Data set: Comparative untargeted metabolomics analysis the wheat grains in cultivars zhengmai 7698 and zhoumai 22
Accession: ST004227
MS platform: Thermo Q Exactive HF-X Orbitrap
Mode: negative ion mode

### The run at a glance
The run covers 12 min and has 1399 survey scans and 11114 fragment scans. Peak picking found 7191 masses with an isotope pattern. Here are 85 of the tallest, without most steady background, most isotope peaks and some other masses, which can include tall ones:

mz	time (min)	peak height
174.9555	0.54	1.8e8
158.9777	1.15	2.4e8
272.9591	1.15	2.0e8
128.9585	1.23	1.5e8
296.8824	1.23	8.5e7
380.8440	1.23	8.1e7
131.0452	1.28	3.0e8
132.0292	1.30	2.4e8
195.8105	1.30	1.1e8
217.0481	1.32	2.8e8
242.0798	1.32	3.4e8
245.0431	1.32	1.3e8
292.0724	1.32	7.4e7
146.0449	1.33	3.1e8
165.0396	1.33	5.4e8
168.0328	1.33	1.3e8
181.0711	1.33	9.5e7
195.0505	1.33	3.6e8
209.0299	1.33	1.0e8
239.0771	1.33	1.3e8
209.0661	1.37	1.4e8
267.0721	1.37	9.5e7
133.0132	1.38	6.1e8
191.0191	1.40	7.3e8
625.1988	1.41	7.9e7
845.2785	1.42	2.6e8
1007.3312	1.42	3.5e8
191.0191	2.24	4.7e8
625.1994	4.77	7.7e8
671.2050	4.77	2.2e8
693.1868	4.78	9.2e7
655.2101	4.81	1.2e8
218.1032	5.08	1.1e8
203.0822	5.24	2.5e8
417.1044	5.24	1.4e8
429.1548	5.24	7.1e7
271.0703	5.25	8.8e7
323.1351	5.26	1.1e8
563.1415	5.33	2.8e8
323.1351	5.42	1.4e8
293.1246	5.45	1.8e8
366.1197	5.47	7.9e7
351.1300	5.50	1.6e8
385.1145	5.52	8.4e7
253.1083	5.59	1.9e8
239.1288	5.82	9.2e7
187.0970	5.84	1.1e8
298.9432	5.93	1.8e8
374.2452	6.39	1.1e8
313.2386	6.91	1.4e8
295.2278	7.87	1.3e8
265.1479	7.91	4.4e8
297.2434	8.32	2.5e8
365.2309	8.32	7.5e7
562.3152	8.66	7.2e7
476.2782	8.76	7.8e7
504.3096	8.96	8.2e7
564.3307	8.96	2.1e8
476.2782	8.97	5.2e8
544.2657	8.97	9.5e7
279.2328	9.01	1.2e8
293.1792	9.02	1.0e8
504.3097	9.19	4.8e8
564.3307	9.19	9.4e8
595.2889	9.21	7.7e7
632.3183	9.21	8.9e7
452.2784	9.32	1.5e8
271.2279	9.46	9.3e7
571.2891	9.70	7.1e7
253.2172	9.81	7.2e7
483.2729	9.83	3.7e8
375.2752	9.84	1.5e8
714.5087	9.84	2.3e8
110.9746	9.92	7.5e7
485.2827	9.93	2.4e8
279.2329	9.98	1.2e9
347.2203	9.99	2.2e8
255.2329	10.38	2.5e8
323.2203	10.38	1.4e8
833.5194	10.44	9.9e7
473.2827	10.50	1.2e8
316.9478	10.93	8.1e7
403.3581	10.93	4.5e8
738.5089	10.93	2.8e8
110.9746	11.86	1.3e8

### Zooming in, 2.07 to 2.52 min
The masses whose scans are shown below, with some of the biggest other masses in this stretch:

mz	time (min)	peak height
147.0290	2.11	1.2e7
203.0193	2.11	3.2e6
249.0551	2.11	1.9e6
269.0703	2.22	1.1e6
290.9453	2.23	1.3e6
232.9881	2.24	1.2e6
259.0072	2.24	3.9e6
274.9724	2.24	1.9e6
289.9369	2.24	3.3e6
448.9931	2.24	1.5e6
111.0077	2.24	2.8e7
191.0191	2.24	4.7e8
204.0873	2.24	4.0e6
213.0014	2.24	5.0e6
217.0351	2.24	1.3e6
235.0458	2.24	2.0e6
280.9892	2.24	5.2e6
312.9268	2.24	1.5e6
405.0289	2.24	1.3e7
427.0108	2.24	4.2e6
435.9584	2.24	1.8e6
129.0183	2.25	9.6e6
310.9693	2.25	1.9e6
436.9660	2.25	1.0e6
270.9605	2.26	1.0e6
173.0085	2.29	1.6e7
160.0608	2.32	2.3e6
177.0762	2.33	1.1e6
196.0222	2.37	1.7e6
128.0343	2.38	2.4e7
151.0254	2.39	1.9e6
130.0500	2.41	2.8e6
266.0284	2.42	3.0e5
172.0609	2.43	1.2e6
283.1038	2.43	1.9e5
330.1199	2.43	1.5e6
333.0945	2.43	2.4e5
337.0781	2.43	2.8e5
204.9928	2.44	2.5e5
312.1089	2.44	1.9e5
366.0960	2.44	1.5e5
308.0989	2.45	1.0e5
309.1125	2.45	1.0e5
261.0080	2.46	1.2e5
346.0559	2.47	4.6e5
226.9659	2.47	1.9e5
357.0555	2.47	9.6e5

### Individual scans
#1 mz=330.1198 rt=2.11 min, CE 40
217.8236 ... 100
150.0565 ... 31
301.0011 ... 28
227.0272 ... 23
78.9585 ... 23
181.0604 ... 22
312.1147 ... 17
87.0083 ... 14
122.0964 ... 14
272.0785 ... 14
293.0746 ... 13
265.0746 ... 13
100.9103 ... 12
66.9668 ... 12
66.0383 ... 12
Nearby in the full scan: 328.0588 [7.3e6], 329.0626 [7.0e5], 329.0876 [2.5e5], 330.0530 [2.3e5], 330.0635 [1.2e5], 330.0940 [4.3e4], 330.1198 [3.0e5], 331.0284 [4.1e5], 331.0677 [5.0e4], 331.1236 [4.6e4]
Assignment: Not annotated. The spectrum may be mixed.

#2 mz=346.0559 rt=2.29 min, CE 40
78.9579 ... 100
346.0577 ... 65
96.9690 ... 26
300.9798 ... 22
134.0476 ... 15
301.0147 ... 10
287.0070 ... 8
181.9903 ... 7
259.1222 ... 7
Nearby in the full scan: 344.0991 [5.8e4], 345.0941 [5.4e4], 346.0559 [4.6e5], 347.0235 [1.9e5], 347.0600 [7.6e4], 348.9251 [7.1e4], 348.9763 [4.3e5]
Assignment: No confident match or formula.

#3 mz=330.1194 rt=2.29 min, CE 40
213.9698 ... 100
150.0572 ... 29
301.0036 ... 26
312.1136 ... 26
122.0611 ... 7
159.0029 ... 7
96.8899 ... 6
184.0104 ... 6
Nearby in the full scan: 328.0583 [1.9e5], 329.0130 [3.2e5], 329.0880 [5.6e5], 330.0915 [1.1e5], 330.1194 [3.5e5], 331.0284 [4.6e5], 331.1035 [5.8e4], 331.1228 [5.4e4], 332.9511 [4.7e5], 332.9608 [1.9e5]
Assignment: The ion is C14H20NO8-. This scan alone may not settle the call. Much of the strong signal is not assigned to this ion.

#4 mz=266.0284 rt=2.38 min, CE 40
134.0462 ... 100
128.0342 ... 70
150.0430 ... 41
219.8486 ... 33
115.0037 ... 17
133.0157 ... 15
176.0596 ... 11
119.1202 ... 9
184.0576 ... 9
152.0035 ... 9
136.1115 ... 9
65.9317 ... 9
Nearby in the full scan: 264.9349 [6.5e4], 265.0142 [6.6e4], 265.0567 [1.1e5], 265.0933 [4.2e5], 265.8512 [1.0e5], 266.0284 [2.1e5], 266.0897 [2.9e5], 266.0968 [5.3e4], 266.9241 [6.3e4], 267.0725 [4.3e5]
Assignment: Not annotated. The spectrum may be mixed.

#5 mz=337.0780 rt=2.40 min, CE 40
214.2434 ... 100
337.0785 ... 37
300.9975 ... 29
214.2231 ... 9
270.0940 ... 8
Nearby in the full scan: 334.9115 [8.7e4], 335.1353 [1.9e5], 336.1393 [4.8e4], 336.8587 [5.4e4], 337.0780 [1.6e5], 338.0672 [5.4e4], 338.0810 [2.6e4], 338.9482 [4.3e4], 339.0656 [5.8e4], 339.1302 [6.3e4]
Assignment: Ion formula probably C12H17O11-. This scan alone may not settle the call. Much of the strong signal is not assigned to this ion.

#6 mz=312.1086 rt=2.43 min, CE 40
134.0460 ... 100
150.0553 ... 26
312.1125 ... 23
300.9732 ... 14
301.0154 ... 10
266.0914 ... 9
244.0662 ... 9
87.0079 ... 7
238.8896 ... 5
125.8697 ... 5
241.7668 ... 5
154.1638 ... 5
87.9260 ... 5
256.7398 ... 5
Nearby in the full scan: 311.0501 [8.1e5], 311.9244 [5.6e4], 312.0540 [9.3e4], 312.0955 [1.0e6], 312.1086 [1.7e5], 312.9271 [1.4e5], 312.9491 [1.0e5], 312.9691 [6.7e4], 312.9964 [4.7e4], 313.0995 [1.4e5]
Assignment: Comes out with scan 3, and the two masses fit one molecule, C14H21NO8, as [M-H]- there and [M-H-H2O]- here. That would make the ion C14H18NO7-.

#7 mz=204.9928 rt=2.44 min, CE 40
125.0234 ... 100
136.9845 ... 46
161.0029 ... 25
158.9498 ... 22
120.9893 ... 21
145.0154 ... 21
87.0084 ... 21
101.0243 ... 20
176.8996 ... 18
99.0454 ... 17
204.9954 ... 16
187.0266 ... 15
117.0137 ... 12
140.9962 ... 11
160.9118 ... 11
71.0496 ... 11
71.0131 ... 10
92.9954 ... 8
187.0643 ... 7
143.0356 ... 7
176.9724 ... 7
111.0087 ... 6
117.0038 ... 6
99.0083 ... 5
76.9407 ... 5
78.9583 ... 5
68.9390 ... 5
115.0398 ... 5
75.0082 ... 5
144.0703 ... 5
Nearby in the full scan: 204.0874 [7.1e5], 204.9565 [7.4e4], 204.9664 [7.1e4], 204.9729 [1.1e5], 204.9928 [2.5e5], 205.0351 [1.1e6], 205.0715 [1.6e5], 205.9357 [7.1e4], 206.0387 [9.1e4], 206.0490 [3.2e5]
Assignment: Unknown. The spectrum may be mixed.

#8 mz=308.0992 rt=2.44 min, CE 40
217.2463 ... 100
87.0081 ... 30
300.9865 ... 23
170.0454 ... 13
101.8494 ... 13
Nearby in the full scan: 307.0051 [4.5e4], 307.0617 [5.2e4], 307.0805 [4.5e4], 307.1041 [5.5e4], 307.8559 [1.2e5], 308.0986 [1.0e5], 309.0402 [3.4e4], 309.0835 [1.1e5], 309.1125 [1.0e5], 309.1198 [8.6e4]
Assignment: Ion formula probably C11H18NO9-. Much of the strong signal is not assigned to this ion. The spectrum may be mixed.

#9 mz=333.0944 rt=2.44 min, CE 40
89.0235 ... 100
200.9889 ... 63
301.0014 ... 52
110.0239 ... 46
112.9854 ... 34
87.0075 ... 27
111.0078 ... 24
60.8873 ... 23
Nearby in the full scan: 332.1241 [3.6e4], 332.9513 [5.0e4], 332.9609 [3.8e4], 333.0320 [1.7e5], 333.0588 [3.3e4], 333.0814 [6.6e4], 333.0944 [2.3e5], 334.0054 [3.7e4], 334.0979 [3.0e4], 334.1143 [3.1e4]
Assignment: Unassigned. The spectrum may be mixed.

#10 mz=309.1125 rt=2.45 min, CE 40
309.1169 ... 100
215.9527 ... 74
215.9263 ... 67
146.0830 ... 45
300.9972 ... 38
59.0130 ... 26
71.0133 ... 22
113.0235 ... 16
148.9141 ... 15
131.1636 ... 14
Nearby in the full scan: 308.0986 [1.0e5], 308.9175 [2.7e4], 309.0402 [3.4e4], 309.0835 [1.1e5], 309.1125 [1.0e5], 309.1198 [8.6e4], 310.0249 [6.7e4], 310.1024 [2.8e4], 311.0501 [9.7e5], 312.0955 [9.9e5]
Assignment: Not annotated. The spectrum may be mixed.

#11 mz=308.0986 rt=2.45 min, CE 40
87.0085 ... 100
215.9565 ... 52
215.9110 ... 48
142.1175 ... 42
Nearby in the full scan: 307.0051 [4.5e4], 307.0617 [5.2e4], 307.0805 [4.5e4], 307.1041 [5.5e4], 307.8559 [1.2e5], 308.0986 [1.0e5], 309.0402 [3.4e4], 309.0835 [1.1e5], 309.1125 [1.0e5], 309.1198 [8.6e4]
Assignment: C11H18NO9-; most likely C11H19NO9 as [M-H]-. No structure assigned. Much of the strong signal is not assigned to this ion. The spectrum may be mixed.

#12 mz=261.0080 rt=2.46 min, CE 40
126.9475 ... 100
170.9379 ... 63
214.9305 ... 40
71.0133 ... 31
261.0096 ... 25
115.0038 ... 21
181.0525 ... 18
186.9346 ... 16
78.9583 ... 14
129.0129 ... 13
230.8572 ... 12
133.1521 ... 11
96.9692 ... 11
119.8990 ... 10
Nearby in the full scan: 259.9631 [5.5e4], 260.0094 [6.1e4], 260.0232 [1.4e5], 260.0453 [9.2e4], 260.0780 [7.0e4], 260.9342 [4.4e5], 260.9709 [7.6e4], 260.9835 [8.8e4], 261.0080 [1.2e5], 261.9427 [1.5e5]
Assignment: Likely inorganic or metal-containing ion. The spectrum may be mixed.

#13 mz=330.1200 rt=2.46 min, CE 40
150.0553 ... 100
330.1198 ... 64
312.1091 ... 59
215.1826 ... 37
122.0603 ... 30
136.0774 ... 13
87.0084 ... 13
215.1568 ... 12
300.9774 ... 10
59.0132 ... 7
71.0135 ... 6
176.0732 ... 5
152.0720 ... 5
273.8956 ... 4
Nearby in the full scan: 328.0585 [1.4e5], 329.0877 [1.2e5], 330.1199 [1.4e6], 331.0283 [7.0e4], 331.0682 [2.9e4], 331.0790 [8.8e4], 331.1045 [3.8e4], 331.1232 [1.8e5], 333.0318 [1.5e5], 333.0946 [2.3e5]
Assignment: Neutral losses: C6H12O6 to 150.0553.

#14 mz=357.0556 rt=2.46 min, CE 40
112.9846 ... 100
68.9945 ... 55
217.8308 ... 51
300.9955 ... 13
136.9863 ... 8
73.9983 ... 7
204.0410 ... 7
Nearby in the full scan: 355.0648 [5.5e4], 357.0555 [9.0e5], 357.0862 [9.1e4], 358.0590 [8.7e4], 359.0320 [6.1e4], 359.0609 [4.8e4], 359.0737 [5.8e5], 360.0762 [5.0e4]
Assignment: Likely inorganic or metal-containing ion.

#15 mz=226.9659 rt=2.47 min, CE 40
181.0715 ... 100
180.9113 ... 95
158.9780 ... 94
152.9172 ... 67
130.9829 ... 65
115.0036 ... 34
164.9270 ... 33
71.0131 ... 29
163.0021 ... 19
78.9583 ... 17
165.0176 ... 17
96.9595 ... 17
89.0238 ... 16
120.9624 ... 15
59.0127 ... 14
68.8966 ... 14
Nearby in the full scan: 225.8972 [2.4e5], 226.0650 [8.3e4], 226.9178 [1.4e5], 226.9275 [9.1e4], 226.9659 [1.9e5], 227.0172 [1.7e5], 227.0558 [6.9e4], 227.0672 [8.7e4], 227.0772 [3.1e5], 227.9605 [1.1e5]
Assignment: Likely inorganic or metal-containing ion. This scan alone may not settle the call. The spectrum may be mixed.

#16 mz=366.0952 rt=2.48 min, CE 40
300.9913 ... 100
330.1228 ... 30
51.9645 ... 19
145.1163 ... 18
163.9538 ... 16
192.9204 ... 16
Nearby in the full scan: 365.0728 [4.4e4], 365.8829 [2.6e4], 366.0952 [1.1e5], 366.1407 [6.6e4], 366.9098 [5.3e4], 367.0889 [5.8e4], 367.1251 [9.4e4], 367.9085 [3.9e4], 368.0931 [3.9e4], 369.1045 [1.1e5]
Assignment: Comes out with scan 3, and together they fit one molecule, C14H21NO8, as [M-H]- there and [M+Cl]- here. The ion is then C14H21ClNO8-.

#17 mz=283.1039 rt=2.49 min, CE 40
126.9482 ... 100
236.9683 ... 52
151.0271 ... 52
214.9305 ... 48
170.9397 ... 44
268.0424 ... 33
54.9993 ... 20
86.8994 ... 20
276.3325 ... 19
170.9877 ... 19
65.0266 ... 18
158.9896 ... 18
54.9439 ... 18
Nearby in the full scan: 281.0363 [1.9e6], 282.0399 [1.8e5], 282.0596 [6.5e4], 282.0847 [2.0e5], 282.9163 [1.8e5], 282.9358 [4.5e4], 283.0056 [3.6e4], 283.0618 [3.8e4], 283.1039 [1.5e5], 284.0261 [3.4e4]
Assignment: Ion formula probably C10H19O9-. This ion alone may not settle the call. Much of the strong signal is not assigned to this ion. The spectrum may be mixed.

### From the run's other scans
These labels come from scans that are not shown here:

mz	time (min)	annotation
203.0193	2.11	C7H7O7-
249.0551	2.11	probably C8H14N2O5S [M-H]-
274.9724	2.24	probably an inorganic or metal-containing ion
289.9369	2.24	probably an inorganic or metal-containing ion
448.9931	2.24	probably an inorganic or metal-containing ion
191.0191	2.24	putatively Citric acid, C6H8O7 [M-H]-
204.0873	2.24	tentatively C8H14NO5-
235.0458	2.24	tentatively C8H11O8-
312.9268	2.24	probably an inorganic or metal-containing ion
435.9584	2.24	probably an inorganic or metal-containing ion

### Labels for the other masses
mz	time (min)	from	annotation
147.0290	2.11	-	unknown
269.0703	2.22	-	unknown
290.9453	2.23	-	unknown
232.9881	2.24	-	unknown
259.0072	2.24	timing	probably [M-H+HCOONa]- of the molecule that gives 191.0191 (putatively Citric acid)
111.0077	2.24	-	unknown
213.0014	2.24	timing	probably [M+Na-2H]- of the molecule that gives 191.0191 (putatively Citric acid)
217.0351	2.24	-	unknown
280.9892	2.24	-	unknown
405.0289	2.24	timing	probably [2M+Na-2H]- of the molecule that gives 191.0191 (putatively Citric acid)
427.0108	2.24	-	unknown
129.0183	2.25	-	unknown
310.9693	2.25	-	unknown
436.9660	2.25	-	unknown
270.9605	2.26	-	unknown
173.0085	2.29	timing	probably [M-H-H2O]- of the molecule that gives 191.0191 (putatively Citric acid)
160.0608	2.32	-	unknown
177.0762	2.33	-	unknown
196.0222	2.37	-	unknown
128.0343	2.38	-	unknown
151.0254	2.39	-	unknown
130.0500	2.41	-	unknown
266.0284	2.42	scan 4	unknown
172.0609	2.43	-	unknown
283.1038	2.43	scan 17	tentatively C10H19O9- (the spectrum may be mixed)
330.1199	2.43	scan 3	probably C14H20NO8- (the spectrum may be mixed), which with 366.0960 and 312.1089 fits [M-H]- of C14H21NO8
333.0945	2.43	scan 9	unknown
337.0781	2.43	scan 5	tentatively C12H17O11- (the spectrum may be mixed)
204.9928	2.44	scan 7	unknown
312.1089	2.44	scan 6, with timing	probably [M-H-H2O]- of the molecule that gives 330.1199 (C14H21NO8)
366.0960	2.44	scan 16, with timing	probably [M+Cl]- of the molecule that gives 330.1199 (C14H21NO8)
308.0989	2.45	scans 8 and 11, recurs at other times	probably C11H19NO9 [M-H]- (the spectrum may be mixed) (perhaps background, or a peak's tail)
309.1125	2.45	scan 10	unknown
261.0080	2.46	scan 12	probably an inorganic or metal-containing ion
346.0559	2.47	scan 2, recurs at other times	unknown (perhaps background, or a peak's tail)
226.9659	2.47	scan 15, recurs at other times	probably an inorganic or metal-containing ion (perhaps background, or a peak's tail)
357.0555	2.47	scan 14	probably an inorganic or metal-containing ion

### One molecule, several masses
- At 2.24 min, 5 masses probably come from one molecule, putatively Citric acid (C6H8O7): 191.0191 [M-H]-, 213.0014 [M+Na-2H]-, 259.0072 [M-H+HCOONa]-, 173.0085 [M-H-H2O]- and 405.0289 [2M+Na-2H]-.
- At 2.43 min, 3 masses probably come from one molecule, C14H21NO8: 330.1199 [M-H]-, 366.0960 [M+Cl]- and 312.1089 [M-H-H2O]-.